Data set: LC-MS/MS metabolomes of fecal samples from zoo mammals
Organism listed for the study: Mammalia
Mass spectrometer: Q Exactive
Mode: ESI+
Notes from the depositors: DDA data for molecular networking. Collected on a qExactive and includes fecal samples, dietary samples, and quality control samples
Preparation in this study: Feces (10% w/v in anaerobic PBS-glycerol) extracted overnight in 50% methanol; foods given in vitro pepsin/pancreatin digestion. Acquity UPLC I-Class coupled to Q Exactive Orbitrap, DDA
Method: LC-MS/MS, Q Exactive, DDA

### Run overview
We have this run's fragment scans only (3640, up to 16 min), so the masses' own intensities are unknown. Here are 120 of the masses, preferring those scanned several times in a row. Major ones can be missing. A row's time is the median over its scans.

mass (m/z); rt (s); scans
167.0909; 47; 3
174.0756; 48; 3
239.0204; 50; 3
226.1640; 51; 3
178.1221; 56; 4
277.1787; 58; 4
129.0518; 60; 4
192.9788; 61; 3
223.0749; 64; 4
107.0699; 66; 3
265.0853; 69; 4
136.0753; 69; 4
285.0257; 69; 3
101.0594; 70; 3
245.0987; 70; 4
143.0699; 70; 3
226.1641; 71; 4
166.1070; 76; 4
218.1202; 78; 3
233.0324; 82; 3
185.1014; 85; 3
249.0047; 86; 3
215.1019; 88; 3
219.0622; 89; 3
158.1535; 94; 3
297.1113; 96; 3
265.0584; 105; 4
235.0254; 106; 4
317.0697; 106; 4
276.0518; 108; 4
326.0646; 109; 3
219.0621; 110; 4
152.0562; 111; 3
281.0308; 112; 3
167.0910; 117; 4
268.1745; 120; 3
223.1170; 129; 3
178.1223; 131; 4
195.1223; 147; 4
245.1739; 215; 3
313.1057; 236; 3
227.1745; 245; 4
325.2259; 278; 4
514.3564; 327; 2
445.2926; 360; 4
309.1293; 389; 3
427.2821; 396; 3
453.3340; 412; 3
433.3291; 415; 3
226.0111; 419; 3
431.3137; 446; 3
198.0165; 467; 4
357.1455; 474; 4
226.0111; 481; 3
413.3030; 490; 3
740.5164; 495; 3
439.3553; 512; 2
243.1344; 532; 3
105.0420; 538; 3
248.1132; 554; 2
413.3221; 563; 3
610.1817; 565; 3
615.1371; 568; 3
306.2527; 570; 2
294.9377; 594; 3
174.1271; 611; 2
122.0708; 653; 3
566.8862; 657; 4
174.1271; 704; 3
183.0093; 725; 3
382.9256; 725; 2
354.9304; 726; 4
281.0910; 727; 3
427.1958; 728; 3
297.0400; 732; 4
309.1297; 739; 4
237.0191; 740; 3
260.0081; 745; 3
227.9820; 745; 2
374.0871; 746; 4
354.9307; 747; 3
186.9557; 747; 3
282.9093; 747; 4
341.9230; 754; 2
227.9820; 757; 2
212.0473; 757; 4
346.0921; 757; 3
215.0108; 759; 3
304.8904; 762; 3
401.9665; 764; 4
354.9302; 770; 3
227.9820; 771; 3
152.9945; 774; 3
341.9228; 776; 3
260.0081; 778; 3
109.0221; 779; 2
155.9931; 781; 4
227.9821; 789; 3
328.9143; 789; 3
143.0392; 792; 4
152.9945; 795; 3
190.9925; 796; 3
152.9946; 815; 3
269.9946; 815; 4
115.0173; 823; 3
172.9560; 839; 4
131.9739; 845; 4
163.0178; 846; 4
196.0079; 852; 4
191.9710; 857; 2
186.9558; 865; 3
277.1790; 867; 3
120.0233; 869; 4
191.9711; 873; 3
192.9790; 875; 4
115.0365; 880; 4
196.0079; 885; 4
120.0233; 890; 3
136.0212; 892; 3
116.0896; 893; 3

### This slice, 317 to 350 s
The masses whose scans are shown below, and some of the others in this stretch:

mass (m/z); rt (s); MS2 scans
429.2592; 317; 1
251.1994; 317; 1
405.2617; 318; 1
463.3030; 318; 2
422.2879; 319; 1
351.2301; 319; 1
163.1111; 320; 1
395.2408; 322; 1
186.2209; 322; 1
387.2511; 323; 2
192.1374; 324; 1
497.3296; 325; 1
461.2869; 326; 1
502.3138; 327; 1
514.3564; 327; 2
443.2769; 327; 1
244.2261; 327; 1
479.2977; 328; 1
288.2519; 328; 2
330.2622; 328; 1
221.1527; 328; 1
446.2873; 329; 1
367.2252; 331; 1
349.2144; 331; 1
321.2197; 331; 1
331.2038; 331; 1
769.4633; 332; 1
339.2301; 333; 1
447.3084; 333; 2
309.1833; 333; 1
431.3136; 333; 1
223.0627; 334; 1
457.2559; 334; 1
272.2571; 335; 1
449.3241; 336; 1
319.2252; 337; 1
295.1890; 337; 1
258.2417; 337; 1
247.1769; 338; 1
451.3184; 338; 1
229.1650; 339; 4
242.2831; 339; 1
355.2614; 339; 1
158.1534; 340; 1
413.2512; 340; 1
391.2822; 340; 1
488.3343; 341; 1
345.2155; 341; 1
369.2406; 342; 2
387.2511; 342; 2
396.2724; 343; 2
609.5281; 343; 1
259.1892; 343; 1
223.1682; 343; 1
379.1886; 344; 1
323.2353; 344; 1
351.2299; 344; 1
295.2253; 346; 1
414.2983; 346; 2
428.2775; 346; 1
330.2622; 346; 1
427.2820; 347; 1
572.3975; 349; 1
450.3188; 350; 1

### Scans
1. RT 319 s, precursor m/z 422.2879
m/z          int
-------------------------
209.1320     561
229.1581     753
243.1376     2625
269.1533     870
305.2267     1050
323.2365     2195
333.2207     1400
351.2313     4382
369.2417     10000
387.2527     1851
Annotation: [M+NH4]+ of C24H36O5; a weak lead is 3a-7,12-diketo-cholanic-acid, CC(CCC(=O)O)C1CCC2C3C(=O)CC4CC(O)CCC4(C)C3CC(=O)C12C or something close to it. (p = 0.69). Likely class: Steroids and steroid derivatives.
Peak assignments: 209.1320 C16H17+ | 229.1581 C16H21O+ | 305.2267 C23H29+ | 323.2365 C23H31O+ | 333.2207 C24H29O+ | 351.2313 C24H31O2+ | 369.2417 C24H33O3+ (loss of 2 H2O + NH3) | 387.2527 C24H35O4+ (loss of H2O + NH3)
Ranked candidates for C24H36O5 [M+NH4]+: 3a-7,12-diketo-cholanic-acid, CC(CCC(=O)O)C1CCC2C3C(=O)CC4CC(O)CCC4(C)C3CC(=O)C12C, p=46% | something else, p=54%

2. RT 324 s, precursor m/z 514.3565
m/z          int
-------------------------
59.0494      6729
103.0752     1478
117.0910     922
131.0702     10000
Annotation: Ion C24H52NO10+, likely [M+NH4]+ of C24H48O10; structure open. (p = 0.98).
Peak assignments: 59.0494 C3H7O+ | 103.0752 C5H11O2+ | 117.0910 C6H13O2+ | 131.0702 C6H11O3+
Ranked candidates for C24H48O10 [M+NH4]+: CC(O)COC(C)COC(C)COC(C)COC(C)COC(C)COC(C)COC(C)C(=O)O (in silico), p=16% | CC(O)COC(C)COC(C)COC(C)C(=O)OC(C)COC(C)COC(C)COC(C)CO, p=8% | CC(O)COC(C)COC(C)COC(C)COC(C)COC(C)COC(C)COCCC(=O)O, p=4% | something else, p=72%

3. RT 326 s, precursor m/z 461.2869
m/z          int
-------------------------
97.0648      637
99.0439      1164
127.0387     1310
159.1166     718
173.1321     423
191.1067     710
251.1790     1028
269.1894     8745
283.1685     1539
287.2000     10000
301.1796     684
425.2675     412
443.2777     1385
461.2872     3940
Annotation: Composition C27H41O6+; not identified further. (p = 0.99). Likely class: Steroids and steroid derivatives.
Peak assignments: 97.0648 C6H9O+ | 99.0439 C5H7O2+ | 127.0387 C6H7O3+ | 159.1166 C12H15+ | 173.1321 C13H17+ | 191.1067 C12H15O2+ | 251.1790 C19H23+ | 269.1894 C19H25O+ | 283.1685 C19H23O2+ | 287.2000 C19H27O2+ | 301.1796 C19H25O3+ | 425.2675 C27H37O4+ (loss of 2 H2O) | 443.2777 C27H39O5+ (loss of H2O) | 461.2872 C27H41O6+ (precursor)

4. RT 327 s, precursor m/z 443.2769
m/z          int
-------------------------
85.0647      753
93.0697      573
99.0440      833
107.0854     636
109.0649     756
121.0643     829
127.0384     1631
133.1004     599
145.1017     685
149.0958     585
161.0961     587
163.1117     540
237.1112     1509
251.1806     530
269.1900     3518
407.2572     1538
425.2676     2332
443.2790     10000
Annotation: Composition C27H39O5+; not identified further. (p = 0.99).
Peak assignments: 85.0647 C5H9O+ | 93.0697 C7H9+ | 99.0440 C5H7O2+ | 107.0854 C8H11+ | 109.0649 C7H9O+ | 121.0643 C8H9O+ | 127.0384 C6H7O3+ | 133.1004 C10H13+ | 145.1017 C11H13+ | 149.0958 C10H13O+ | 161.0961 C11H13O+ | 163.1117 C11H15O+ | 237.1112 C13H17O4+ | 269.1900 C19H25O+ | 407.2572 C27H35O3+ (loss of 2 H2O) | 425.2676 C27H37O4+ (loss of H2O) | 443.2790 C27H39O5+ (precursor)

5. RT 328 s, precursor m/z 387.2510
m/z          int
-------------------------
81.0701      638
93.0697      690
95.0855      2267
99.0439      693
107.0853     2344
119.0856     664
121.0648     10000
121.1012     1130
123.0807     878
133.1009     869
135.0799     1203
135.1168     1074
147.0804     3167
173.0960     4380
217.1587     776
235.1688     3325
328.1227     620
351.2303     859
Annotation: Comes out with scan 1, and the two masses fit one molecule, C24H36O5, as [M+NH4]+ there and [M+H-H2O]+ here. That would make the ion C24H35O4+.
Peak assignments: 81.0701 C6H9+ | 93.0697 C7H9+ | 95.0855 C7H11+ | 99.0439 C5H7O2+ | 107.0853 C8H11+ | 119.0856 C9H11+ | 121.0648 C8H9O+ | 121.1012 C9H13+ | 123.0807 C8H11O+ | 133.1009 C10H13+ | 135.0799 C9H11O+ | 135.1168 C10H15+ | 147.0804 C10H11O+ | 173.0960 C12H13O+ | 217.1587 C15H21O+ | 235.1688 C15H23O2+ | 351.2303 C24H31O2+ (loss of 2 H2O)

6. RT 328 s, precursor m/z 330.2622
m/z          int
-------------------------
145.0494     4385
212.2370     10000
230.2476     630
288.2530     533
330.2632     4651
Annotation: Ion C18H36NO4+, likely [M+H]+ of C18H35NO4; structure open. (p = 0.97).
Peak assignments: 145.0494 C6H9O4+ | 212.2370 C14H30N+ | 230.2476 C14H32NO+ | 288.2530 C16H34NO3+ (loss of C2H2O) | 330.2632 C18H36NO4+ (precursor)

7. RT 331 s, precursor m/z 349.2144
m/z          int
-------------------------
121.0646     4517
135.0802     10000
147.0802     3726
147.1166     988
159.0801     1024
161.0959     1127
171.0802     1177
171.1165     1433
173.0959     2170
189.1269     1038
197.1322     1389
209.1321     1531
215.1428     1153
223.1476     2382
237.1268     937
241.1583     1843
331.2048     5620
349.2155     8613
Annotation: Composition C24H29O2+; not identified further. (p = 0.99).
Peak assignments: 121.0646 C8H9O+ | 135.0802 C9H11O+ | 147.0802 C10H11O+ | 147.1166 C11H15+ | 159.0801 C11H11O+ | 161.0959 C11H13O+ | 171.0802 C12H11O+ | 171.1165 C13H15+ | 173.0959 C12H13O+ | 189.1269 C13H17O+ | 197.1322 C15H17+ | 209.1321 C16H17+ | 215.1428 C15H19O+ | 223.1476 C17H19+ | 237.1268 C17H17O+ | 241.1583 C17H21O+ | 331.2048 C24H27O+ (loss of H2O) | 349.2155 C24H29O2+ (precursor)
Ranked candidates for C24H30O3 [M+H-H2O]+: Drospirenone, CC12CCC(=O)C=C1C1CC1C1C2CCC2(C)C1C1CC1C21CCC(=O)O1, p=49% | something else, p=51%

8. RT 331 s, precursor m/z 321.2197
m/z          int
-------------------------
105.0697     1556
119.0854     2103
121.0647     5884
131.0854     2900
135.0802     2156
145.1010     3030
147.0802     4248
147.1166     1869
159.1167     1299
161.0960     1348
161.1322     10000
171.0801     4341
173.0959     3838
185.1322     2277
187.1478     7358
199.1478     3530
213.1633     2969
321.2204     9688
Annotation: Tentative composition C23H29O+. (p = 0.69).
Peak assignments: 105.0697 C8H9+ | 119.0854 C9H11+ | 121.0647 C8H9O+ | 131.0854 C10H11+ | 135.0802 C9H11O+ | 145.1010 C11H13+ | 147.0802 C10H11O+ | 147.1166 C11H15+ | 159.1167 C12H15+ | 161.0960 C11H13O+ | 161.1322 C12H17+ | 171.0801 C12H11O+ | 173.0959 C12H13O+ | 185.1322 C14H17+ | 187.1478 C14H19+ | 199.1478 C15H19+ | 213.1633 C16H21+ | 321.2204 C23H29O+ (precursor)

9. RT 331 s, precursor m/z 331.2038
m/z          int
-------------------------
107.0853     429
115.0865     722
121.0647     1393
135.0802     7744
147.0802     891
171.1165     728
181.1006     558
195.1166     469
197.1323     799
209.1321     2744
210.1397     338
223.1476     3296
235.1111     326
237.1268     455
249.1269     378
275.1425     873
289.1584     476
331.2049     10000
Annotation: Composition C24H27O+; not identified further. Another ion of the same compound would help confirm this. (p = 0.96).
Peak assignments: 107.0853 C8H11+ | 121.0647 C8H9O+ | 135.0802 C9H11O+ | 147.0802 C10H11O+ | 171.1165 C13H15+ | 181.1006 C14H13+ | 195.1166 C15H15+ | 197.1323 C15H17+ | 209.1321 C16H17+ | 223.1476 C17H19+ | 235.1111 C17H15O+ (loss of C7H12) | 237.1268 C17H17O+ (loss of C7H10) | 249.1269 C18H17O+ (loss of C6H10) | 275.1425 C20H19O+ (loss of C4H8) | 289.1584 C21H21O+ (loss of C3H6) | 331.2049 C24H27O+ (precursor)

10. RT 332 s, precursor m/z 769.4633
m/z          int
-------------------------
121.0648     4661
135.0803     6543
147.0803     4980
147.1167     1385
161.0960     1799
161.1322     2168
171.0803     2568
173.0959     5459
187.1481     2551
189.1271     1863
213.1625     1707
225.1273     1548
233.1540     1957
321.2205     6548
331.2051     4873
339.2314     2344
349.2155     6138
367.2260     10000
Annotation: Tentative composition C48H65O8+. Another ion of the same compound would help confirm this. (p = 0.86).
Peak assignments: 121.0648 C8H9O+ | 135.0803 C9H11O+ | 147.0803 C10H11O+ | 147.1167 C11H15+ | 161.0960 C11H13O+ | 161.1322 C12H17+ | 171.0803 C12H11O+ | 173.0959 C12H13O+ | 187.1481 C14H19+ | 189.1271 C13H17O+ | 225.1273 C16H17O+ | 233.1540 C15H21O2+ | 321.2205 C23H29O+ | 331.2051 C24H27O+ | 339.2314 C23H31O2+ | 349.2155 C24H29O2+ | 367.2260 C24H31O3+

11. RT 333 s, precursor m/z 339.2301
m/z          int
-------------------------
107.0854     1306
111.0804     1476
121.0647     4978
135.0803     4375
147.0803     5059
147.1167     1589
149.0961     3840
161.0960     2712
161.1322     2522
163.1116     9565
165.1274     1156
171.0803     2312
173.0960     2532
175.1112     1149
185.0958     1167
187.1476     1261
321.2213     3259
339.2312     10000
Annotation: Composition C23H31O2+; not identified further. (p = 1.00).
Peak assignments: 107.0854 C8H11+ | 111.0804 C7H11O+ | 121.0647 C8H9O+ | 135.0803 C9H11O+ | 147.0803 C10H11O+ | 147.1167 C11H15+ | 149.0961 C10H13O+ | 161.0960 C11H13O+ | 161.1322 C12H17+ | 163.1116 C11H15O+ | 165.1274 C11H17O+ | 171.0803 C12H11O+ | 173.0960 C12H13O+ | 175.1112 C12H15O+ | 185.0958 C13H13O+ | 187.1476 C14H19+ | 321.2213 C23H29O+ (loss of H2O) | 339.2312 C23H31O2+ (precursor)

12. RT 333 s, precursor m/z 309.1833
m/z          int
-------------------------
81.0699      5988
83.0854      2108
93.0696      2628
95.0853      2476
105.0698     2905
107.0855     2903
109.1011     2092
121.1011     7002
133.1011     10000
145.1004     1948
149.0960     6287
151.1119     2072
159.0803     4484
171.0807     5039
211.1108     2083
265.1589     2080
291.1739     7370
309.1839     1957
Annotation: Composition C21H25O2+; not identified further. (p = 0.97).
Peak assignments: 81.0699 C6H9+ | 83.0854 C6H11+ | 93.0696 C7H9+ | 95.0853 C7H11+ | 105.0698 C8H9+ | 107.0855 C8H11+ | 109.1011 C8H13+ | 121.1011 C9H13+ | 133.1011 C10H13+ | 145.1004 C11H13+ | 149.0960 C10H13O+ | 151.1119 C10H15O+ | 159.0803 C11H11O+ | 171.0807 C12H11O+ | 211.1108 C15H15O+ (loss of C6H10O) | 265.1589 C19H21O+ (loss of C2H4O) | 291.1739 C21H23O+ (loss of H2O) | 309.1839 C21H25O2+ (precursor)

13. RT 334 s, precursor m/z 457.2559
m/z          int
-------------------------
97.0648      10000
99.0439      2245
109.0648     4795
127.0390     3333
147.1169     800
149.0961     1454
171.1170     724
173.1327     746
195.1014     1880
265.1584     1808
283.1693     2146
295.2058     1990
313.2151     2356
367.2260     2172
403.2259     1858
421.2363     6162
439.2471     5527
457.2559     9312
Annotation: Composition C27H37O6+; not identified further. (p = 0.99).
Peak assignments: 97.0648 C6H9O+ | 99.0439 C5H7O2+ | 109.0648 C7H9O+ | 127.0390 C6H7O3+ | 147.1169 C11H15+ | 149.0961 C10H13O+ | 171.1170 C13H15+ | 173.1327 C13H17+ | 195.1014 C11H15O3+ | 265.1584 C19H21O+ | 283.1693 C19H23O2+ | 295.2058 C21H27O+ | 313.2151 C21H29O2+ | 367.2260 C24H31O3+ (loss of C3H6O3) | 403.2259 C27H31O3+ (loss of 3 H2O) | 421.2363 C27H33O4+ (loss of 2 H2O) | 439.2471 C27H35O5+ (loss of H2O) | 457.2559 C27H37O6+ (precursor)

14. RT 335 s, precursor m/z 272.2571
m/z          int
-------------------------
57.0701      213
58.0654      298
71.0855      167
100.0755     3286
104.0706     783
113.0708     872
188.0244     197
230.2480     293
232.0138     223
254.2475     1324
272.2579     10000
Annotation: Ion C16H34NO2+, likely [M+H]+ of C16H33NO2; structure open. (p = 0.86).
Peak assignments: 57.0701 C4H9+ | 58.0654 C3H8N+ | 71.0855 C5H11+ | 100.0755 C5H10NO+ | 104.0706 C4H10NO2+ | 230.2480 C14H32NO+ (loss of C2H2O) | 254.2475 C16H32NO+ (loss of H2O) | 272.2579 C16H34NO2+ (precursor)

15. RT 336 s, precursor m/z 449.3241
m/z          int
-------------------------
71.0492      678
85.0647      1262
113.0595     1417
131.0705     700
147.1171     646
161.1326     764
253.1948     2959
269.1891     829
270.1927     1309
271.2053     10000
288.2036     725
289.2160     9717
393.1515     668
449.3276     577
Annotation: Composition C27H45O5+; not identified further. (p = 1.00).
Peak assignments: 71.0492 C4H7O+ | 85.0647 C5H9O+ | 113.0595 C6H9O2+ | 131.0705 C6H11O3+ | 147.1171 C11H15+ | 161.1326 C12H17+ | 271.2053 C19H27O+ | 289.2160 C19H29O2+ | 449.3276 C27H45O5+ (precursor)

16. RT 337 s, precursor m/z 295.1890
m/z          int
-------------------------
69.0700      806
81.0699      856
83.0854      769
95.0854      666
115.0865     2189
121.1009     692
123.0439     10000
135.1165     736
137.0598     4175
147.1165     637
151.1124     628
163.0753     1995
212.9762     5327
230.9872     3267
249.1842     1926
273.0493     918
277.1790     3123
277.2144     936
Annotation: Ion C17H27O4+, likely [M+H]+ of C17H26O4; structure open. (p = 0.92).
Peak assignments: 69.0700 C5H9+ | 81.0699 C6H9+ | 83.0854 C6H11+ | 95.0854 C7H11+ | 121.1009 C9H13+ | 123.0439 C7H7O2+ | 135.1165 C10H15+ | 137.0598 C8H9O2+ | 147.1165 C11H15+ | 151.1124 C10H15O+ | 163.0753 C10H11O2+ | 249.1842 C16H25O2+ (loss of CH2O2) | 277.1790 C17H25O3+ (loss of H2O)
Ranked candidates for C17H26O4 [M+H]+: 11-(3,4-dihydroxyphenyl)undecanoic acid, O=C(O)CCCCCCCCCCc1ccc(O)c(O)c1, p=24% | 11-(2,5-dihydroxyphenyl)undecanoic acid, O=C(O)CCCCCCCCCCc1cc(O)ccc1O, p=4% | 1-(3,4-dihydroxyphenyl)-1-hydroxyundecan-2-one, CCCCCCCCCC(=O)C(O)c1ccc(O)c(O)c1, p=4% | something else, p=68%

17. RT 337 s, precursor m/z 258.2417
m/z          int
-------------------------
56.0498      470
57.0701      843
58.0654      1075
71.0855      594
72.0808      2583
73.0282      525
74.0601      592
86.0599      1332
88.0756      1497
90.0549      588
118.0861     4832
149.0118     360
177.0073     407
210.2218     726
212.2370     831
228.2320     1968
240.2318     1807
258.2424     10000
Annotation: Composition C15H32NO2+; not identified further. (p = 0.98).
Peak assignments: 56.0498 C3H6N+ | 57.0701 C4H9+ | 58.0654 C3H8N+ | 71.0855 C5H11+ | 72.0808 C4H10N+ | 73.0282 C3H5O2+ | 74.0601 C3H8NO+ | 86.0599 C4H8NO+ | 88.0756 C4H10NO+ | 90.0549 C3H8NO2+ | 118.0861 C5H12NO2+ | 210.2218 C14H28N+ (loss of CH4O2) | 212.2370 C14H30N+ (loss of CH2O2) | 228.2320 C14H30NO+ (loss of CH2O) | 240.2318 C15H30NO+ (loss of H2O) | 258.2424 C15H32NO2+ (precursor)

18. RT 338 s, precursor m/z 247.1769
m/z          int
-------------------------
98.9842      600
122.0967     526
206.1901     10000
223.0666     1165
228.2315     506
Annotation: Tentative composition C13H24N2NaO+. Much of the strong signal is not assigned to this ion.

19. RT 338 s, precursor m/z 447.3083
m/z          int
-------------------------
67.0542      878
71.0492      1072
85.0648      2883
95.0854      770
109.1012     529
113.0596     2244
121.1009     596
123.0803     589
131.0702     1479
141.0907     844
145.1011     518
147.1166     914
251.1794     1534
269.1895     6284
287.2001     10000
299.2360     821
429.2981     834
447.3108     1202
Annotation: Composition C27H43O5+; not identified further. (p = 1.00). Likely class: Steroids and steroid derivatives.
Peak assignments: 67.0542 C5H7+ | 71.0492 C4H7O+ | 85.0648 C5H9O+ | 95.0854 C7H11+ | 109.1012 C8H13+ | 113.0596 C6H9O2+ | 121.1009 C9H13+ | 123.0803 C8H11O+ | 131.0702 C6H11O3+ | 141.0907 C8H13O2+ | 145.1011 C11H13+ | 147.1166 C11H15+ | 269.1895 C19H25O+ | 287.2001 C19H27O2+ | 299.2360 C21H31O+ | 429.2981 C27H41O4+ (loss of H2O) | 447.3108 C27H43O5+ (precursor)

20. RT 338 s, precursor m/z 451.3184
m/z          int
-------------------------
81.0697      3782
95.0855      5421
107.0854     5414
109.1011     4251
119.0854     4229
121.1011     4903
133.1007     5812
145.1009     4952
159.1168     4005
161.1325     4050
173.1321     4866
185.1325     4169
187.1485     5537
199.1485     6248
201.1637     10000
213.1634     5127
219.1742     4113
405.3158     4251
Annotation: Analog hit: 3-Hydroxy-11-ursen-28,13-olide | CC1CCC23CCC4(C)C5(C)CCC6C(C)(C)C(O)CCC6(C)C5C=CC4(OC2=O)C3C1C | [M+H-H2O]+ | delta +13.9793 | +O -H2. Ion formula C30H43O3+. The scaffold is a hypothesis.
Peak assignments: 81.0697 C6H9+ | 95.0855 C7H11+ | 107.0854 C8H11+ | 109.1011 C8H13+ | 119.0854 C9H11+ | 121.1011 C9H13+ | 133.1007 C10H13+ | 145.1009 C11H13+ | 159.1168 C12H15+ | 161.1325 C12H17+ | 173.1321 C13H17+ | 185.1325 C14H17+ | 187.1485 C14H19+ | 199.1485 C15H19+ | 201.1637 C15H21+ | 213.1634 C16H21+ | 405.3158 C29H41O+ (loss of CH2O2)

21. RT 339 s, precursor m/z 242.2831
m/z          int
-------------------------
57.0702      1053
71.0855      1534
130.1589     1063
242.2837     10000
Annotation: Composition C16H36N+; not identified further. (p = 1.00). Likely class: Organonitrogen compounds.
Peak assignments: 57.0702 C4H9+ | 71.0855 C5H11+ | 130.1589 C8H20N+ | 242.2837 C16H36N+ (precursor)

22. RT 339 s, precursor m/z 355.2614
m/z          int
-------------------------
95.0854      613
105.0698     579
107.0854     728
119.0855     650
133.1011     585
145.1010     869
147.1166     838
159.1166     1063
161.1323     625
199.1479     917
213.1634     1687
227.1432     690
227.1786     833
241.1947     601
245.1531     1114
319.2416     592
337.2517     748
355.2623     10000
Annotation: Composition C24H35O2+; not identified further. (p = 1.00). Likely class: Steroids and steroid derivatives.
Peak assignments: 95.0854 C7H11+ | 105.0698 C8H9+ | 107.0854 C8H11+ | 119.0855 C9H11+ | 133.1011 C10H13+ | 145.1010 C11H13+ | 147.1166 C11H15+ | 159.1166 C12H15+ | 161.1323 C12H17+ | 199.1479 C15H19+ | 213.1634 C16H21+ | 227.1432 C16H19O+ | 227.1786 C17H23+ | 241.1947 C18H25+ | 245.1531 C16H21O2+ | 319.2416 C24H31+ (loss of 2 H2O) | 337.2517 C24H33O+ (loss of H2O) | 355.2623 C24H35O2+ (precursor)

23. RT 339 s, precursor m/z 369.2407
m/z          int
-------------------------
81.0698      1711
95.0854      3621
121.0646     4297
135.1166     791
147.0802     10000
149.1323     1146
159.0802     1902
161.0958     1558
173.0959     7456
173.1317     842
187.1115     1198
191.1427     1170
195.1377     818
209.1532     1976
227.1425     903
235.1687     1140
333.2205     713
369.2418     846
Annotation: Composition C24H33O3+; not identified further. (p = 1.00). Likely class: Steroids and steroid derivatives.
Peak assignments: 81.0698 C6H9+ | 95.0854 C7H11+ | 121.0646 C8H9O+ | 135.1166 C10H15+ | 147.0802 C10H11O+ | 149.1323 C11H17+ | 159.0802 C11H11O+ | 161.0958 C11H13O+ | 173.0959 C12H13O+ | 173.1317 C13H17+ | 187.1115 C13H15O+ | 191.1427 C13H19O+ | 195.1377 C12H19O2+ | 209.1532 C13H21O2+ | 227.1425 C16H19O+ | 235.1687 C15H23O2+ | 333.2205 C24H29O+ (loss of 2 H2O) | 369.2418 C24H33O3+ (precursor)
Ranked candidates: 3-Oxochola-1,4,6-trien-24-oic acid, CC(CCC(=O)O)C1CCC2C3C=CC4=CC(=O)C=CC4(C)C3CCC12C as [M+H]+, p=17% | 7alpha-Hydroxy-3-oxochola-1,4-dien-24-oic Acid, CC(CCC(=O)O)C1CCC2C3C(O)CC4=CC(=O)C=CC4(C)C3CCC12C as [M+H-H2O]+, p=12% | something else, p=71%

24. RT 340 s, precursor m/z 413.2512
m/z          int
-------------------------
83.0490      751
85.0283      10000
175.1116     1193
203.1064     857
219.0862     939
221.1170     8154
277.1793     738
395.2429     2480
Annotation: Tentative composition C22H37O7+. (p = 0.80).
Peak assignments: 83.0490 C5H7O+ | 85.0283 C4H5O2+ | 175.1116 C12H15O+ | 203.1064 C13H15O2+ | 219.0862 C9H15O6+ | 221.1170 C13H17O3+ | 277.1793 C17H25O3+ | 395.2429 C22H35O6+ (loss of H2O)

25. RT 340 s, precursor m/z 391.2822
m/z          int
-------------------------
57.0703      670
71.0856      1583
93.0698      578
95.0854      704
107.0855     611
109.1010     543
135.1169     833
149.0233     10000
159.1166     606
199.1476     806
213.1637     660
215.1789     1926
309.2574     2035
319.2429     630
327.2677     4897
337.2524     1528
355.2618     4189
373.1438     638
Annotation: Composition C24H39O4+; not identified further. (p = 1.00). Likely class: Steroids and steroid derivatives.
Peak assignments: 57.0703 C4H9+ | 71.0856 C5H11+ | 93.0698 C7H9+ | 95.0854 C7H11+ | 107.0855 C8H11+ | 109.1010 C8H13+ | 135.1169 C10H15+ | 149.0233 C8H5O3+ | 159.1166 C12H15+ | 199.1476 C15H19+ | 213.1637 C16H21+ | 215.1789 C16H23+ | 309.2574 C23H33+ | 319.2429 C24H31+ | 327.2677 C23H35O+ (loss of CH2O2 + H2O) | 337.2524 C24H33O+ (loss of 3 H2O) | 355.2618 C24H35O2+ (loss of 2 H2O)

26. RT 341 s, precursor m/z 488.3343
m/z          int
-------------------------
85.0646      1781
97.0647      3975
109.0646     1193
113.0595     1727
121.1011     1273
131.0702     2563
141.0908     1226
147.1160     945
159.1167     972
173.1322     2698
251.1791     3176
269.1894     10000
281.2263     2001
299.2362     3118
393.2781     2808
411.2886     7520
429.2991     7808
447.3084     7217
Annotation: Composition C29H46NO5+; not identified further. (p = 0.96).
Peak assignments: 85.0646 C5H9O+ | 97.0647 C6H9O+ | 109.0646 C7H9O+ | 113.0595 C6H9O2+ | 121.1011 C9H13+ | 131.0702 C6H11O3+ | 141.0908 C8H13O2+ | 147.1160 C11H15+ | 159.1167 C12H15+ | 173.1322 C13H17+ | 251.1791 C19H23+ | 269.1894 C19H25O+ | 281.2263 C21H29+ | 299.2362 C21H31O+ | 393.2781 C27H37O2+ | 411.2886 C27H39O3+ (loss of C2H7NO2) | 429.2991 C27H41O4+ (loss of C2H5NO)

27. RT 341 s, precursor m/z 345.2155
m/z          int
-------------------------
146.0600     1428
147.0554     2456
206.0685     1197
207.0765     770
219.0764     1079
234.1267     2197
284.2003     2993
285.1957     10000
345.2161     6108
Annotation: Ion C20H29N2O3+, likely [M+H]+ of C20H28N2O3; structure open. (p = 0.83).
Peak assignments: 146.0600 C9H8NO+ | 147.0554 C8H7N2O+ | 206.0685 C10H10N2O3+• | 207.0765 C10H11N2O3+ | 219.0764 C11H11N2O3+ | 234.1267 C17H16N+ | 284.2003 C19H26NO+ (loss of CH3NO2) | 285.1957 C18H25N2O+ (loss of C2H4O2) | 345.2161 C20H29N2O3+ (precursor)

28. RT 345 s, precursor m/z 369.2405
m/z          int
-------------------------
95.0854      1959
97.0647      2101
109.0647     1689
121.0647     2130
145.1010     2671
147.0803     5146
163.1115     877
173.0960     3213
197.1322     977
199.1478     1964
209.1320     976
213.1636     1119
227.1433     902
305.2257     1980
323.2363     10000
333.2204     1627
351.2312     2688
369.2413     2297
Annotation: Composition C24H33O3+; not identified further. (p = 1.00). Likely class: Steroids and steroid derivatives.
Peak assignments: 95.0854 C7H11+ | 97.0647 C6H9O+ | 109.0647 C7H9O+ | 121.0647 C8H9O+ | 145.1010 C11H13+ | 147.0803 C10H11O+ | 163.1115 C11H15O+ | 173.0960 C12H13O+ | 197.1322 C15H17+ | 199.1478 C15H19+ | 209.1320 C16H17+ | 213.1636 C16H21+ | 227.1433 C16H19O+ | 305.2257 C23H29+ (loss of CH2O2 + H2O) | 323.2363 C23H31O+ (loss of CH2O2) | 333.2204 C24H29O+ (loss of 2 H2O) | 351.2312 C24H31O2+ (loss of H2O) | 369.2413 C24H33O3+ (precursor)

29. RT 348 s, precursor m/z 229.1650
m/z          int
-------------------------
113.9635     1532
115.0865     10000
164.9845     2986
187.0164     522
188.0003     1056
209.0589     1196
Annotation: Composition C10H21N4O2+; not identified further. (p = 0.99).
Peak assignments: 115.0865 C5H11N2O+

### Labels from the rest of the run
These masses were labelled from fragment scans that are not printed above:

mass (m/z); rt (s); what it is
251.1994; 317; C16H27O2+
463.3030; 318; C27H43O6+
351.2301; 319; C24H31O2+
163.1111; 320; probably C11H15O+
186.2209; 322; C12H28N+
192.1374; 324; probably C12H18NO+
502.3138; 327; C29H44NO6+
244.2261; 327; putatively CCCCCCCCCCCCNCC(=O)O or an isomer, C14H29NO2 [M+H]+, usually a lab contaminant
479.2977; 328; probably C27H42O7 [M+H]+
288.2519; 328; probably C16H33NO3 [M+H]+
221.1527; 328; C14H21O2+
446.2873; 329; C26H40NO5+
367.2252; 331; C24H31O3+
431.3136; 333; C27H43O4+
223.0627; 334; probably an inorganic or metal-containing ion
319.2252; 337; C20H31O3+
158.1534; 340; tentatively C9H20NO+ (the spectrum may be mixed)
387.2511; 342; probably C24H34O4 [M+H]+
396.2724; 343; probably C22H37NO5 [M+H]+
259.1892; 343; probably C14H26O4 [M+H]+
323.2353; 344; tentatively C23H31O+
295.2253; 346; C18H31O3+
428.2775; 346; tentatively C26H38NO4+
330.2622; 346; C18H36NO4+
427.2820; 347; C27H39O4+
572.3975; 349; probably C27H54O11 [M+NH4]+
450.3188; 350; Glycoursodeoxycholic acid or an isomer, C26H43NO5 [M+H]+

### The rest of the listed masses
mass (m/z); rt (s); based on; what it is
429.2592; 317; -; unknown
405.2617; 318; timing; probably [M+H]+ of the molecule that gives 422.2879 (tentatively 3a-7,12-diketo-cholanic-acid or an isomer)
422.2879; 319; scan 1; tentatively 3a-7,12-diketo-cholanic-acid or an isomer, C24H36O5 [M+NH4]+
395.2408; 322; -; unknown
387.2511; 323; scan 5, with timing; probably [M+H-H2O]+ of the molecule that gives 422.2879 (tentatively 3a-7,12-diketo-cholanic-acid or an isomer)
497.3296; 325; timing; probably [M+H]+ of the molecule that gives 514.3564 (C24H48O10)
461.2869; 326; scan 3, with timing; probably [M+H-H2O]+ of the molecule that gives 479.2977 (C27H42O7)
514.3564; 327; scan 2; probably C24H48O10 [M+NH4]+
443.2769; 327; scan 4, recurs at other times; C27H39O5+ (perhaps background, or a peak's tail)
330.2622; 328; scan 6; probably C18H35NO4 [M+H]+
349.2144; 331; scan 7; C24H29O2+
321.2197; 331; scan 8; tentatively C23H29O+
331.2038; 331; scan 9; probably C24H27O+
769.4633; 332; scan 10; tentatively C48H65O8+
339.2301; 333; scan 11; C23H31O2+
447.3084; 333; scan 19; C27H43O5+
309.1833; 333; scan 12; C21H25O2+
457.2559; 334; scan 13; C27H37O6+
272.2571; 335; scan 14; probably C16H33NO2 [M+H]+
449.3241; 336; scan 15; C27H45O5+
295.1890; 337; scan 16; probably C17H26O4 [M+H]+
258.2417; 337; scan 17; C15H32NO2+
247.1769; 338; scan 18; tentatively C13H24N2NaO+ (the spectrum may be mixed)
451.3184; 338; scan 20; C30H43O3+
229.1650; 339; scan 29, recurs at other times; C10H21N4O2+ (perhaps background, or a peak's tail)
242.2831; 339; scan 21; C16H36N+
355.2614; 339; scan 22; C24H35O2+
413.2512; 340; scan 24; tentatively C22H37O7+
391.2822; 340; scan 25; C24H39O4+
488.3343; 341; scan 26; C29H46NO5+
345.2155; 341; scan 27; probably C20H28N2O3 [M+H]+
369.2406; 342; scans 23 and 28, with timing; probably [M+H-H2O]+ of the molecule that gives 387.2511 (C24H34O4)
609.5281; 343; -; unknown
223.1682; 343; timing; probably [M+H-2H2O]+ of the molecule that gives 259.1892 (C14H26O4)
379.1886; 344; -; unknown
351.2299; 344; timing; probably [M+H-2H2O]+ of the molecule that gives 387.2511 (C24H34O4)
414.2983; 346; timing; probably [M+H-2H2O]+ of the molecule that gives 450.3188 (Glycoursodeoxycholic acid or an isomer)

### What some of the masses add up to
- At 319 s, 3 masses probably come from one molecule, tentatively 3a-7,12-diketo-cholanic-acid or an isomer (C24H36O5): 422.2879 [M+NH4]+, 405.2617 [M+H]+ and 387.2511 [M+H-H2O]+.
- At 327 s, 2 masses probably come from one molecule, C24H48O10: 514.3564 [M+NH4]+ and 497.3296 [M+H]+.
- At 328 s, 2 masses probably come from one molecule, C27H42O7: 479.2977 [M+H]+ and 461.2869 [M+H-H2O]+.
- At 342 s, 3 masses probably come from one molecule, C24H34O4: 387.2511 [M+H]+, 369.2406 [M+H-H2O]+ and 351.2299 [M+H-2H2O]+.
- At 343 s, 2 masses probably come from one molecule, C14H26O4: 259.1892 [M+H]+ and 223.1682 [M+H-2H2O]+.
- At 350 s, 2 masses probably come from one molecule, Glycoursodeoxycholic acid or an isomer (C26H43NO5): 450.3188 [M+H]+ and 414.2983 [M+H-2H2O]+.